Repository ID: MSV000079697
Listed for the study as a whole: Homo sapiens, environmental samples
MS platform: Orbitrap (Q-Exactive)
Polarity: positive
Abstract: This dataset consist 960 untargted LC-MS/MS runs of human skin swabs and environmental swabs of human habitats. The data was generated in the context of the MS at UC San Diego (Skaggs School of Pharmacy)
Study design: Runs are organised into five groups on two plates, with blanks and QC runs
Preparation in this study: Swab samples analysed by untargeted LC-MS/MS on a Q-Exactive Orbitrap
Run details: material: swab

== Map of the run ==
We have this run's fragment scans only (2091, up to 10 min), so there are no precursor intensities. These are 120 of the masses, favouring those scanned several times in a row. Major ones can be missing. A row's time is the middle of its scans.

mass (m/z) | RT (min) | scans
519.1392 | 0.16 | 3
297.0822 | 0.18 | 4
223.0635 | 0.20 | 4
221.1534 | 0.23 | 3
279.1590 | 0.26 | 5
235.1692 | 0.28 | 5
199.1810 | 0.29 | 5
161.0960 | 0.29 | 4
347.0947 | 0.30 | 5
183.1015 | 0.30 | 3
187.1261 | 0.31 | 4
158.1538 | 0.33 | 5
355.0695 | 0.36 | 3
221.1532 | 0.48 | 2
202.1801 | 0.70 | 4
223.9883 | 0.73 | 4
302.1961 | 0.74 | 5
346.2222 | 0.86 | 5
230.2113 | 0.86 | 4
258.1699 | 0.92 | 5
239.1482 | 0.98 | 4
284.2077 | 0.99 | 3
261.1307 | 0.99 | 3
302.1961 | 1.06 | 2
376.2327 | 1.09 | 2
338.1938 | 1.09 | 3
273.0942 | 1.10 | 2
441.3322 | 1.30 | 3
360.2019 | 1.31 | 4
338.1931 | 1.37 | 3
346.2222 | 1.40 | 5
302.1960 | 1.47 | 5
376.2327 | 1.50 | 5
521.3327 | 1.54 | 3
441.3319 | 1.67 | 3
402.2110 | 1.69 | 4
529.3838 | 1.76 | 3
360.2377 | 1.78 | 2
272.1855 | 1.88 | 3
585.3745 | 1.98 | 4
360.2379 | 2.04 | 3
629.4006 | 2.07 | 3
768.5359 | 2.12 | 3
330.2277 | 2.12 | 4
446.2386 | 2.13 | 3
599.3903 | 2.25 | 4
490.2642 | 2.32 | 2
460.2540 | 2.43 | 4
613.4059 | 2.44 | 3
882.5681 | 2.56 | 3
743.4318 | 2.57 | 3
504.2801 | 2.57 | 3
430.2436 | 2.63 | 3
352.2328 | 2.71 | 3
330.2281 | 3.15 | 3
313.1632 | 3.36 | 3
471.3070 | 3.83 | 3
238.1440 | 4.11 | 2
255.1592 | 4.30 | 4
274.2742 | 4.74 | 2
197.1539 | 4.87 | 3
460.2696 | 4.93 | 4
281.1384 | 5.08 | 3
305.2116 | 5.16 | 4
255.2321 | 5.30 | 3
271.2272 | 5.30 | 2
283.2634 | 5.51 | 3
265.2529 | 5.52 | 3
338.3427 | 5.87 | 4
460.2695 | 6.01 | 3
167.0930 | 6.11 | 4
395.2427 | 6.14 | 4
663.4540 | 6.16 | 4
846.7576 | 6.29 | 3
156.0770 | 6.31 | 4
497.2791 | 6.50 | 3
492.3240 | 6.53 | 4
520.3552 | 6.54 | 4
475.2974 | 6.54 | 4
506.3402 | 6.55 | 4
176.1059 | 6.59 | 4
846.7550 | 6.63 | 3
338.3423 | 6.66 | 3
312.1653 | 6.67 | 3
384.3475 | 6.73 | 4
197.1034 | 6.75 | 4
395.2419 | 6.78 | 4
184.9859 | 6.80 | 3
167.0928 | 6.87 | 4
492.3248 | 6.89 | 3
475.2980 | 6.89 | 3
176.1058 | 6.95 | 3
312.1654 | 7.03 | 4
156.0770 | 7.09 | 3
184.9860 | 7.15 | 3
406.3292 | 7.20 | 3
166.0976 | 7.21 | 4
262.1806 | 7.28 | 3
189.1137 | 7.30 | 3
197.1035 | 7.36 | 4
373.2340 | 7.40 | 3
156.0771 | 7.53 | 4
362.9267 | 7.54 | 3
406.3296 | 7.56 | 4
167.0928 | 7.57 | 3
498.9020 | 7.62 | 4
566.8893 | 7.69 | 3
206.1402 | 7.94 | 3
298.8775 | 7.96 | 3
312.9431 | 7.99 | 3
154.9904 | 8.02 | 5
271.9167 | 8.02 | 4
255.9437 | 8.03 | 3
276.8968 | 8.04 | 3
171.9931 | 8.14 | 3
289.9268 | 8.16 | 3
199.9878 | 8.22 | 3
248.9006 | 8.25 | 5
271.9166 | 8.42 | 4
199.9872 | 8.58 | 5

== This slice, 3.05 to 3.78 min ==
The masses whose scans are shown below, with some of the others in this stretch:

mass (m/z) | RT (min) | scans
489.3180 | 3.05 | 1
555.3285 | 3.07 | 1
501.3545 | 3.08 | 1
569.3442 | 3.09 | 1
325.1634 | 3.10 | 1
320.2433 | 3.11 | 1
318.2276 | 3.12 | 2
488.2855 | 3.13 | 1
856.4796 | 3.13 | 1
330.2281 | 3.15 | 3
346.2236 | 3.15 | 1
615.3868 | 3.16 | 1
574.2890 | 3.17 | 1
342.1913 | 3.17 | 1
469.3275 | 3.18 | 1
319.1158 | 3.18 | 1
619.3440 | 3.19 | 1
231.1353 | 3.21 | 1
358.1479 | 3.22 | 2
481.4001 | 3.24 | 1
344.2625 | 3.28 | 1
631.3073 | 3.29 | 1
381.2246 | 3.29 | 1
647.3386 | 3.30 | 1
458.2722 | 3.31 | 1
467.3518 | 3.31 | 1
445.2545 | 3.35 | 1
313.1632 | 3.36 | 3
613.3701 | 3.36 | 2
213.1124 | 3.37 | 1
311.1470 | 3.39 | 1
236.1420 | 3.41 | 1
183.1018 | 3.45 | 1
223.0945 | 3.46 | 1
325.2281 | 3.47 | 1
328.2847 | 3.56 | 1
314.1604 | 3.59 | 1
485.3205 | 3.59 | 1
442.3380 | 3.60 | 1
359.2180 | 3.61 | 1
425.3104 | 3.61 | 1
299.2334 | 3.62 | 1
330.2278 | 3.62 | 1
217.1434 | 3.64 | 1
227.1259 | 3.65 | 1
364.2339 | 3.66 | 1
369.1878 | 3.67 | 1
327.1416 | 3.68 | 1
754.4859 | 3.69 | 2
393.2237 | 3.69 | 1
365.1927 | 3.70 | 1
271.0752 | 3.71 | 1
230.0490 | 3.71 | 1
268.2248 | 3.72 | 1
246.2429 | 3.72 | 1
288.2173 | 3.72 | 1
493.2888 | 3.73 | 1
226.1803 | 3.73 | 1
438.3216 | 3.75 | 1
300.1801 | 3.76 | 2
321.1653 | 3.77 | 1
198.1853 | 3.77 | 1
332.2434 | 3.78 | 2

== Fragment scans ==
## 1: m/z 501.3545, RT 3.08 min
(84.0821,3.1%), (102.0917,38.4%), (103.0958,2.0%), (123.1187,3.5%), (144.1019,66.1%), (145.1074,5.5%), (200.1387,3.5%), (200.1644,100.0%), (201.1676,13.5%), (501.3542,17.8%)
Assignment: Tentative formulas, best first: C26H49N2O7+ 0.30. By mass alone: 102.0917 C5H12NO+.

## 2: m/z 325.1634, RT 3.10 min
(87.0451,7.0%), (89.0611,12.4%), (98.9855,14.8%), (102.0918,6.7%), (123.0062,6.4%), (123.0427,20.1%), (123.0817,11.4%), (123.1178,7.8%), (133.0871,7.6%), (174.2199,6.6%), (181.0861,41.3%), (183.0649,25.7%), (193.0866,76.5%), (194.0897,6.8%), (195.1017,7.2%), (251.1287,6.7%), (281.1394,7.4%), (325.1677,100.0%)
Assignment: Tentative formulas, best first: C11H26N4O5P+ 0.23; C17H25O6+ 0.10. By mass alone: 133.0871 C6H13O3+, 102.0918 C5H12NO+, 87.0451 C4H7O2+.

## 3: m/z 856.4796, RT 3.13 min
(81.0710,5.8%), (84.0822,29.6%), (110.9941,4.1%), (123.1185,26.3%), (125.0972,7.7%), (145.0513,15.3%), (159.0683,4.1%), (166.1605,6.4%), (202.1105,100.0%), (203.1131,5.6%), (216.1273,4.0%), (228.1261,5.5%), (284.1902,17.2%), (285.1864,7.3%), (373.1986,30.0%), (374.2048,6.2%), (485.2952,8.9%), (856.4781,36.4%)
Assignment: By mass alone: 145.0513 C7H5N4+, 125.0972 C8H13O+.

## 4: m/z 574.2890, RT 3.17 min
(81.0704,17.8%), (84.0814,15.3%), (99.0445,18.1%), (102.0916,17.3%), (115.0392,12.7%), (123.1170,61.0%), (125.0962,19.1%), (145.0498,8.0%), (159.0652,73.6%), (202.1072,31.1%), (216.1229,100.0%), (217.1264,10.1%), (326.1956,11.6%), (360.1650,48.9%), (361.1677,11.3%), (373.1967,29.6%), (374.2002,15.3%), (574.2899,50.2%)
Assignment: Tentative composition C27H44NO12+. A better scan would help confirm this. Estimated probability 0.70.
Peak formulas, by exact mass: m/z 81.0704 C6H9+ | m/z 84.0814 C5H10N+ | m/z 99.0445 C5H7O2+ | m/z 102.0916 C5H12NO+ | m/z 115.0392 C5H7O3+ | m/z 125.0962 C8H13O+ | m/z 145.0498 C6H9O4+ | m/z 159.0652 C7H11O4+ | m/z 202.1072 C9H16NO4+ | m/z 216.1229 C10H18NO4+ | m/z 326.1956 C17H28NO5+ | m/z 360.1650 C16H26NO8+ | m/z 574.2899 precursor

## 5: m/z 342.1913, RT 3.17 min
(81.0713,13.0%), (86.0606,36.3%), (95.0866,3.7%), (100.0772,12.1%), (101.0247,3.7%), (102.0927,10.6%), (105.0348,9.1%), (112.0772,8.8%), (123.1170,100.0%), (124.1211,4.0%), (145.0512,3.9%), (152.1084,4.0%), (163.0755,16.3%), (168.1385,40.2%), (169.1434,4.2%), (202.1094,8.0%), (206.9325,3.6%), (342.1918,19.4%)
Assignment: Tentative composition C17H28NO6+. Estimated probability 0.53.
Peak formulas, by exact mass: m/z 86.0606 C4H8NO+ | m/z 105.0348 C7H5O+ | m/z 152.1084 C9H14NO+ | m/z 163.0755 C10H11O2+ | m/z 168.1385 C10H18NO+ | m/z 342.1918 precursor

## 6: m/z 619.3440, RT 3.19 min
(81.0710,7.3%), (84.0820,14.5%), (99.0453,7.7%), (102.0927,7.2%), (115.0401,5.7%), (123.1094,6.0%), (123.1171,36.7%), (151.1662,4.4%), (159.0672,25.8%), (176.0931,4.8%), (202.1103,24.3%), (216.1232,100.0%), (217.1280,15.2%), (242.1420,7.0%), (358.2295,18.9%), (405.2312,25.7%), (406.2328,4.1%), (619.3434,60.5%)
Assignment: By mass alone: 115.0401 C5H7O3+.

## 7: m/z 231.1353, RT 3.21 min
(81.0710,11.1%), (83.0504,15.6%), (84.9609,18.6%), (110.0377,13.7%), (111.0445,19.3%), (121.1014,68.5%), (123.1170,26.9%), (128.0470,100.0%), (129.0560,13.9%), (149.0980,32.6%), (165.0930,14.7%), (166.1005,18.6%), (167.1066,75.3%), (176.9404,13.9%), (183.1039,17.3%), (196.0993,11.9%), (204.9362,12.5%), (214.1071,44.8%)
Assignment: Tentative composition C13H20NaO2+. This ion alone may not settle the call.

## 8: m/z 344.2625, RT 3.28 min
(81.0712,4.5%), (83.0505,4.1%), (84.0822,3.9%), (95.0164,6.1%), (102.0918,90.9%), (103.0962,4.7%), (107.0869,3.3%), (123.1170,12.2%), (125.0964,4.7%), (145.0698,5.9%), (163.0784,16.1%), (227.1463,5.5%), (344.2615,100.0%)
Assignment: Tentative formulas, best first: C19H38NO2S+ 0.77. Top candidate: [M+H]+ of C19H37NO2S. Assuming C19H38NO2S+: peaks explained: 227.1463 C13H23OS+, 163.0784 C7H15O2S+, 125.0964 C8H13O+, 102.0918 C5H12NO+, 95.0164 C2H7O2S+.

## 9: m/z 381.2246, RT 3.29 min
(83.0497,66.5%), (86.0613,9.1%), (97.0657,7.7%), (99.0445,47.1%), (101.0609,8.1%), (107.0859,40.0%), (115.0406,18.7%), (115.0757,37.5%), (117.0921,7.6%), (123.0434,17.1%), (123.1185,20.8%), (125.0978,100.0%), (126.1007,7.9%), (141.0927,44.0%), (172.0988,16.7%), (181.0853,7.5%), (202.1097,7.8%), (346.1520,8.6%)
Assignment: By mass alone: 117.0921 C6H13O2+, 115.0757 C6H11O2+, 107.0859 C8H11+, 99.0445 C5H7O2+, 97.0657 C6H9O+, 83.0497 C5H7O+.

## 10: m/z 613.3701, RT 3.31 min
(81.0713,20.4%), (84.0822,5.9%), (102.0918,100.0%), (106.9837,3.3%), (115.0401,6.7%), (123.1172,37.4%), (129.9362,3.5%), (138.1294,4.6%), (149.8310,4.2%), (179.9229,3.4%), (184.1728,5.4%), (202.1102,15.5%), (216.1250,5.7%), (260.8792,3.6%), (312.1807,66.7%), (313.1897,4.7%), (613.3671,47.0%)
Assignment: By mass alone: 115.0401 C5H7O3+, 102.0918 C5H12NO+.

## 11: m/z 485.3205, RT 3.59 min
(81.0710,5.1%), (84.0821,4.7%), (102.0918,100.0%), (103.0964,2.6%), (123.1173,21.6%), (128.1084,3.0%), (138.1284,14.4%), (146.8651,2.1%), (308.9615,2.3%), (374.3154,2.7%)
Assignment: By mass alone: 138.1284 C9H16N+, 102.0918 C5H12NO+, 81.0710 C6H9+.

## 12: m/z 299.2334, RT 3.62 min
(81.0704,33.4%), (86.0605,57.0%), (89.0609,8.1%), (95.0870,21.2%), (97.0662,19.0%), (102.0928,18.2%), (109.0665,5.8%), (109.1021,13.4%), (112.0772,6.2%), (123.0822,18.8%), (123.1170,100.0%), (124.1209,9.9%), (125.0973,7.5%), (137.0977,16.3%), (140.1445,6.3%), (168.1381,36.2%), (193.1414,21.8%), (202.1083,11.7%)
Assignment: Tentative composition C16H31N2O3+. This ion alone may not settle the call. Estimated probability 0.69.
Peak formulas, by exact mass: m/z 81.0704 C6H9+ | m/z 86.0605 C4H8NO+ | m/z 109.1021 C8H13+ | m/z 125.0973 C8H13O+ | m/z 140.1445 C9H18N+ | m/z 168.1381 C10H18NO+

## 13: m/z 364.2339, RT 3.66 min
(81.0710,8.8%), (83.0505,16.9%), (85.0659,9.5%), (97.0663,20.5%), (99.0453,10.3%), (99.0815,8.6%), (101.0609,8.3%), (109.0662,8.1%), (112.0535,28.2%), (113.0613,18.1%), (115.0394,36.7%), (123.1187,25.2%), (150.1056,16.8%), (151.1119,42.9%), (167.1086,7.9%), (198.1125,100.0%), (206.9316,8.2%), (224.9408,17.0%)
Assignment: Tentative formulas, best first: C17H34NO7+ 0.22. By mass alone: 115.0394 C5H7O3+, 99.0815 C6H11O+, 85.0659 C5H9O+.

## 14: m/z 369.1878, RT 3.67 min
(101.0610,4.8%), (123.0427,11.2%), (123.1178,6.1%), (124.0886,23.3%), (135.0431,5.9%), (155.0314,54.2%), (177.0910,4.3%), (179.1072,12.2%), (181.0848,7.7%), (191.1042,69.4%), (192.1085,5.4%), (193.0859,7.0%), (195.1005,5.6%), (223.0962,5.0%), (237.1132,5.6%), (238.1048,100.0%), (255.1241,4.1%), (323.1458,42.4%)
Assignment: Mass differences fit C2H6O to 323.1458.

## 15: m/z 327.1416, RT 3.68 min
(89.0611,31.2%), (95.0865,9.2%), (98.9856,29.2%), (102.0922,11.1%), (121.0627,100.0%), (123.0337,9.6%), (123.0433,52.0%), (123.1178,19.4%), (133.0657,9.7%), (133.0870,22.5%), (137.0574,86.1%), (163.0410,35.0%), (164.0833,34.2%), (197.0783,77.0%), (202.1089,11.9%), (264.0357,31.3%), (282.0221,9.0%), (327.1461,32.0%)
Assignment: Tentative composition C14H24NaO7+. This ion alone may not settle the call. Estimated probability 0.71.
Peak formulas, by exact mass: m/z 95.0865 C7H11+ | m/z 121.0627 C6H10NaO+ | m/z 133.0657 C9H9O+ | m/z 133.0870 C6H13O3+ | m/z 137.0574 C6H10NaO2+ | m/z 164.0833 C10H12O2+• | m/z 197.0783 C8H14NaO4+ | m/z 327.1461 precursor

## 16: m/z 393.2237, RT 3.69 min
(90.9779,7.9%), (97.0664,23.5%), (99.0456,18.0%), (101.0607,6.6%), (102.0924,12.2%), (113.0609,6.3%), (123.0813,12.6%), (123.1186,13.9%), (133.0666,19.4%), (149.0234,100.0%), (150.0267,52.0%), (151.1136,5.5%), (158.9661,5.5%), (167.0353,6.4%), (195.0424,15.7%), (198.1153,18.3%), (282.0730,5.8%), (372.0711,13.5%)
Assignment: Tentative composition C20H34NaO6+. A better scan would help confirm this. Some main peaks are unassigned, so the spectrum may be mixed.

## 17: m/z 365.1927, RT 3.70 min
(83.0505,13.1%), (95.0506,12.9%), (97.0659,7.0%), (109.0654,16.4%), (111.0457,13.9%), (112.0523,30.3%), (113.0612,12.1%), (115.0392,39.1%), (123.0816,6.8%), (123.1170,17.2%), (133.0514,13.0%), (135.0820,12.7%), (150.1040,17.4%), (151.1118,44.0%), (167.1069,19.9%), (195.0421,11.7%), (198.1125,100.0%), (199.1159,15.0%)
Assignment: Tentative composition C18H30NaO6+. A better scan would help confirm this. Estimated probability 0.76.
Peak formulas, by exact mass: m/z 97.0659 C6H9O+ | m/z 109.0654 C7H9O+ | m/z 115.0392 C5H7O3+ | m/z 123.0816 C8H11O+ | m/z 150.1040 C10H14O+• | m/z 151.1118 C10H15O+ | m/z 167.1069 C10H15O2+

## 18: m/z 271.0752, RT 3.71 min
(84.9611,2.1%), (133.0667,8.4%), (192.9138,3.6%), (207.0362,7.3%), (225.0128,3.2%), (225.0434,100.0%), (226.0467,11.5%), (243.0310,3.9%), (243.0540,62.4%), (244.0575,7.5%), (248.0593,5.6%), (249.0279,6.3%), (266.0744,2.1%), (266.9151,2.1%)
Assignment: Likely siloxane background ion. Estimated probability 0.95.

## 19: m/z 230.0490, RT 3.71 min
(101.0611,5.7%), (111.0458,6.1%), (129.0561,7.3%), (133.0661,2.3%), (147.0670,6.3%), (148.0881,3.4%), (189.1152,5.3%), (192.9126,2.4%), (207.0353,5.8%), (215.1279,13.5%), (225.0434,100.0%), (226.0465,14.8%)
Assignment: Likely siloxane background ion. Estimated probability 0.95.

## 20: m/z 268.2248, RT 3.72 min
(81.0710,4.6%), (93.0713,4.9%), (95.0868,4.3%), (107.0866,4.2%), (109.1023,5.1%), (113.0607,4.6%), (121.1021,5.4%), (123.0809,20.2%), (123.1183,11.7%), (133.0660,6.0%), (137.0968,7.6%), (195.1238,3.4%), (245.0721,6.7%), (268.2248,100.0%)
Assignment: Tentative composition C14H31NNaO2+. This ion alone may not settle the call.

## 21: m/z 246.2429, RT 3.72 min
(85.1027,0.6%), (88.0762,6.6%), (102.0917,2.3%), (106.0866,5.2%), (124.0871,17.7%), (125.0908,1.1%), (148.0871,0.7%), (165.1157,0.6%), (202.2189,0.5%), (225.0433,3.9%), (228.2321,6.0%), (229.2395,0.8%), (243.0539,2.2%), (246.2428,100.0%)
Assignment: Ion formula C14H32NO2+; adduct and structure open.

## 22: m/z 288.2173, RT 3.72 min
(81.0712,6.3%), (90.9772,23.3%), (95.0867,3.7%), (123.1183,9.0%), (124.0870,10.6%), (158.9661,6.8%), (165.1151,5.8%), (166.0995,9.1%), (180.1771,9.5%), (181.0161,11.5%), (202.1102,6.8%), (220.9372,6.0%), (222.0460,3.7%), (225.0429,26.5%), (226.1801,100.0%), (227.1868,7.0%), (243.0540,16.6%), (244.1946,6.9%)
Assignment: Tentative composition C15H30NO4+. Estimated probability 0.78.
Peak formulas, by exact mass: m/z 226.1801 C13H24NO2+ (loss of C2H6O2)

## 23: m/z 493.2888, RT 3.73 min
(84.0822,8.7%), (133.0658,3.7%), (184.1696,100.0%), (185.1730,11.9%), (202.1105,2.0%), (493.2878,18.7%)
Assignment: Tentative composition C24H42N2NaO7+. A better scan would help confirm this. Estimated probability 0.72.
Peak formulas, by exact mass: m/z 184.1696 C11H22NO+ | m/z 493.2878 precursor

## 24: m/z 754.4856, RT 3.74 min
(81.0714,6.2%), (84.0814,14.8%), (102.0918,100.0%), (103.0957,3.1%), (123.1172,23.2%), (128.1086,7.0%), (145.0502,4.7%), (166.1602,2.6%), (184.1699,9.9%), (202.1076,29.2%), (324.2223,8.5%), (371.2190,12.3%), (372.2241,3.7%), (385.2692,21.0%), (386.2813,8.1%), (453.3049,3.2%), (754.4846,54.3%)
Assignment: By mass alone: 102.0918 C5H12NO+, 84.0814 C5H10N+.

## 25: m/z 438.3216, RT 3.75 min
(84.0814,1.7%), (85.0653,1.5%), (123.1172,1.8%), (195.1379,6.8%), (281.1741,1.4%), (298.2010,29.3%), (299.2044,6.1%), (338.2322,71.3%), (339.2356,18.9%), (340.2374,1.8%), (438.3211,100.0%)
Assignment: Tentative composition C25H44NO5+. This ion alone may not settle the call. Estimated probability 0.69.
Peak formulas, by exact mass: m/z 195.1379 C12H19O2+ | m/z 298.2010 C16H28NO4+ | m/z 338.2322 C19H32NO4+ | m/z 438.3211 precursor

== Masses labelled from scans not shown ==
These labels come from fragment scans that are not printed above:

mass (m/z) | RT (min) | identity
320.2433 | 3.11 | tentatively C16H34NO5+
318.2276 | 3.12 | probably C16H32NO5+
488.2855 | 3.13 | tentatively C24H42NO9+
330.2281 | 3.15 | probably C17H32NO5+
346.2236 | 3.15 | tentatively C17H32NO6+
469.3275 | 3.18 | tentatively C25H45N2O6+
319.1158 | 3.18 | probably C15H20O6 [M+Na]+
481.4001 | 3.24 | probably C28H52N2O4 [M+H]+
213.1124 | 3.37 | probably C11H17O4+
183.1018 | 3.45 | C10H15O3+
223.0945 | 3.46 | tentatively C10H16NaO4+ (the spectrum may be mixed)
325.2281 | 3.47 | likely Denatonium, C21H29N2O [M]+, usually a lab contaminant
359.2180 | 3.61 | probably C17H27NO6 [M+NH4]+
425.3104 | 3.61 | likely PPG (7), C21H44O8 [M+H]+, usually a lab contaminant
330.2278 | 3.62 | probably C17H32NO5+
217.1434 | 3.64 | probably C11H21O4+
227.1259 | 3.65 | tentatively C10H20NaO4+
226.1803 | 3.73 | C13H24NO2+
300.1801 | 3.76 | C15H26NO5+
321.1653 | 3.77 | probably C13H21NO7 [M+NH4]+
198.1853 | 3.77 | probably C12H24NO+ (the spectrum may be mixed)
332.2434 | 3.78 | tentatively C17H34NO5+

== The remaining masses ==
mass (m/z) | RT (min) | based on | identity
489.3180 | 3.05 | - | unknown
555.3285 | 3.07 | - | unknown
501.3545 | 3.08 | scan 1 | unknown
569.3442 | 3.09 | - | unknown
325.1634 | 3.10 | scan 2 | unknown
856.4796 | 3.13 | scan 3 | unknown
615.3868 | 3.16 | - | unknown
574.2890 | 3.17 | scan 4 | tentatively C27H44NO12+
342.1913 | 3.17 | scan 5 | tentatively C17H28NO6+
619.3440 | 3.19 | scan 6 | unknown
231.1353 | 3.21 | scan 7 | tentatively C13H20NaO2+
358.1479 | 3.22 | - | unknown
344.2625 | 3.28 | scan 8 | unknown
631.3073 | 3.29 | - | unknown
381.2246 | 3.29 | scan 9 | unknown
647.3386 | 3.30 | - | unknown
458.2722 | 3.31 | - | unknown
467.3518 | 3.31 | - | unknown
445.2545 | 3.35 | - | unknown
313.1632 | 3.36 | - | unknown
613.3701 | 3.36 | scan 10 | unknown
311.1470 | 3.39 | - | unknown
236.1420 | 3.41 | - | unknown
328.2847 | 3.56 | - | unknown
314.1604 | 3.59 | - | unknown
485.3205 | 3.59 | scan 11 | unknown
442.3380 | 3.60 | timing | probably [M+NH4]+ of the molecule that gives 425.3104 (likely PPG (7)), usually a lab contaminant
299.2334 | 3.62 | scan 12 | tentatively C16H31N2O3+
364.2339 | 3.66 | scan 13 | unknown
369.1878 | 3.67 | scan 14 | unknown
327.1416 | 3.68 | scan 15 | tentatively C14H24NaO7+
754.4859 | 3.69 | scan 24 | unknown
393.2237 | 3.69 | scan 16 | tentatively C20H34NaO6+ (the spectrum may be mixed)
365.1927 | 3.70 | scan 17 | tentatively C18H30NaO6+
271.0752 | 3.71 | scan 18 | probably a siloxane background ion
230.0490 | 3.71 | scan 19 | probably a siloxane background ion
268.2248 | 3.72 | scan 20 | tentatively C14H31NNaO2+
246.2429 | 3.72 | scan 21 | probably C14H32NO2+
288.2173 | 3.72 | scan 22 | tentatively C15H30NO4+
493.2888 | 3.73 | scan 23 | tentatively C24H42N2NaO7+
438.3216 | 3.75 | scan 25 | tentatively C25H44NO5+

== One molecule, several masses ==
- At 3.61 min, 2 masses probably come from one molecule, likely PPG (7) (C21H44O8), usually a lab contaminant: 425.3104 [M+H]+ and 442.3380 [M+NH4]+.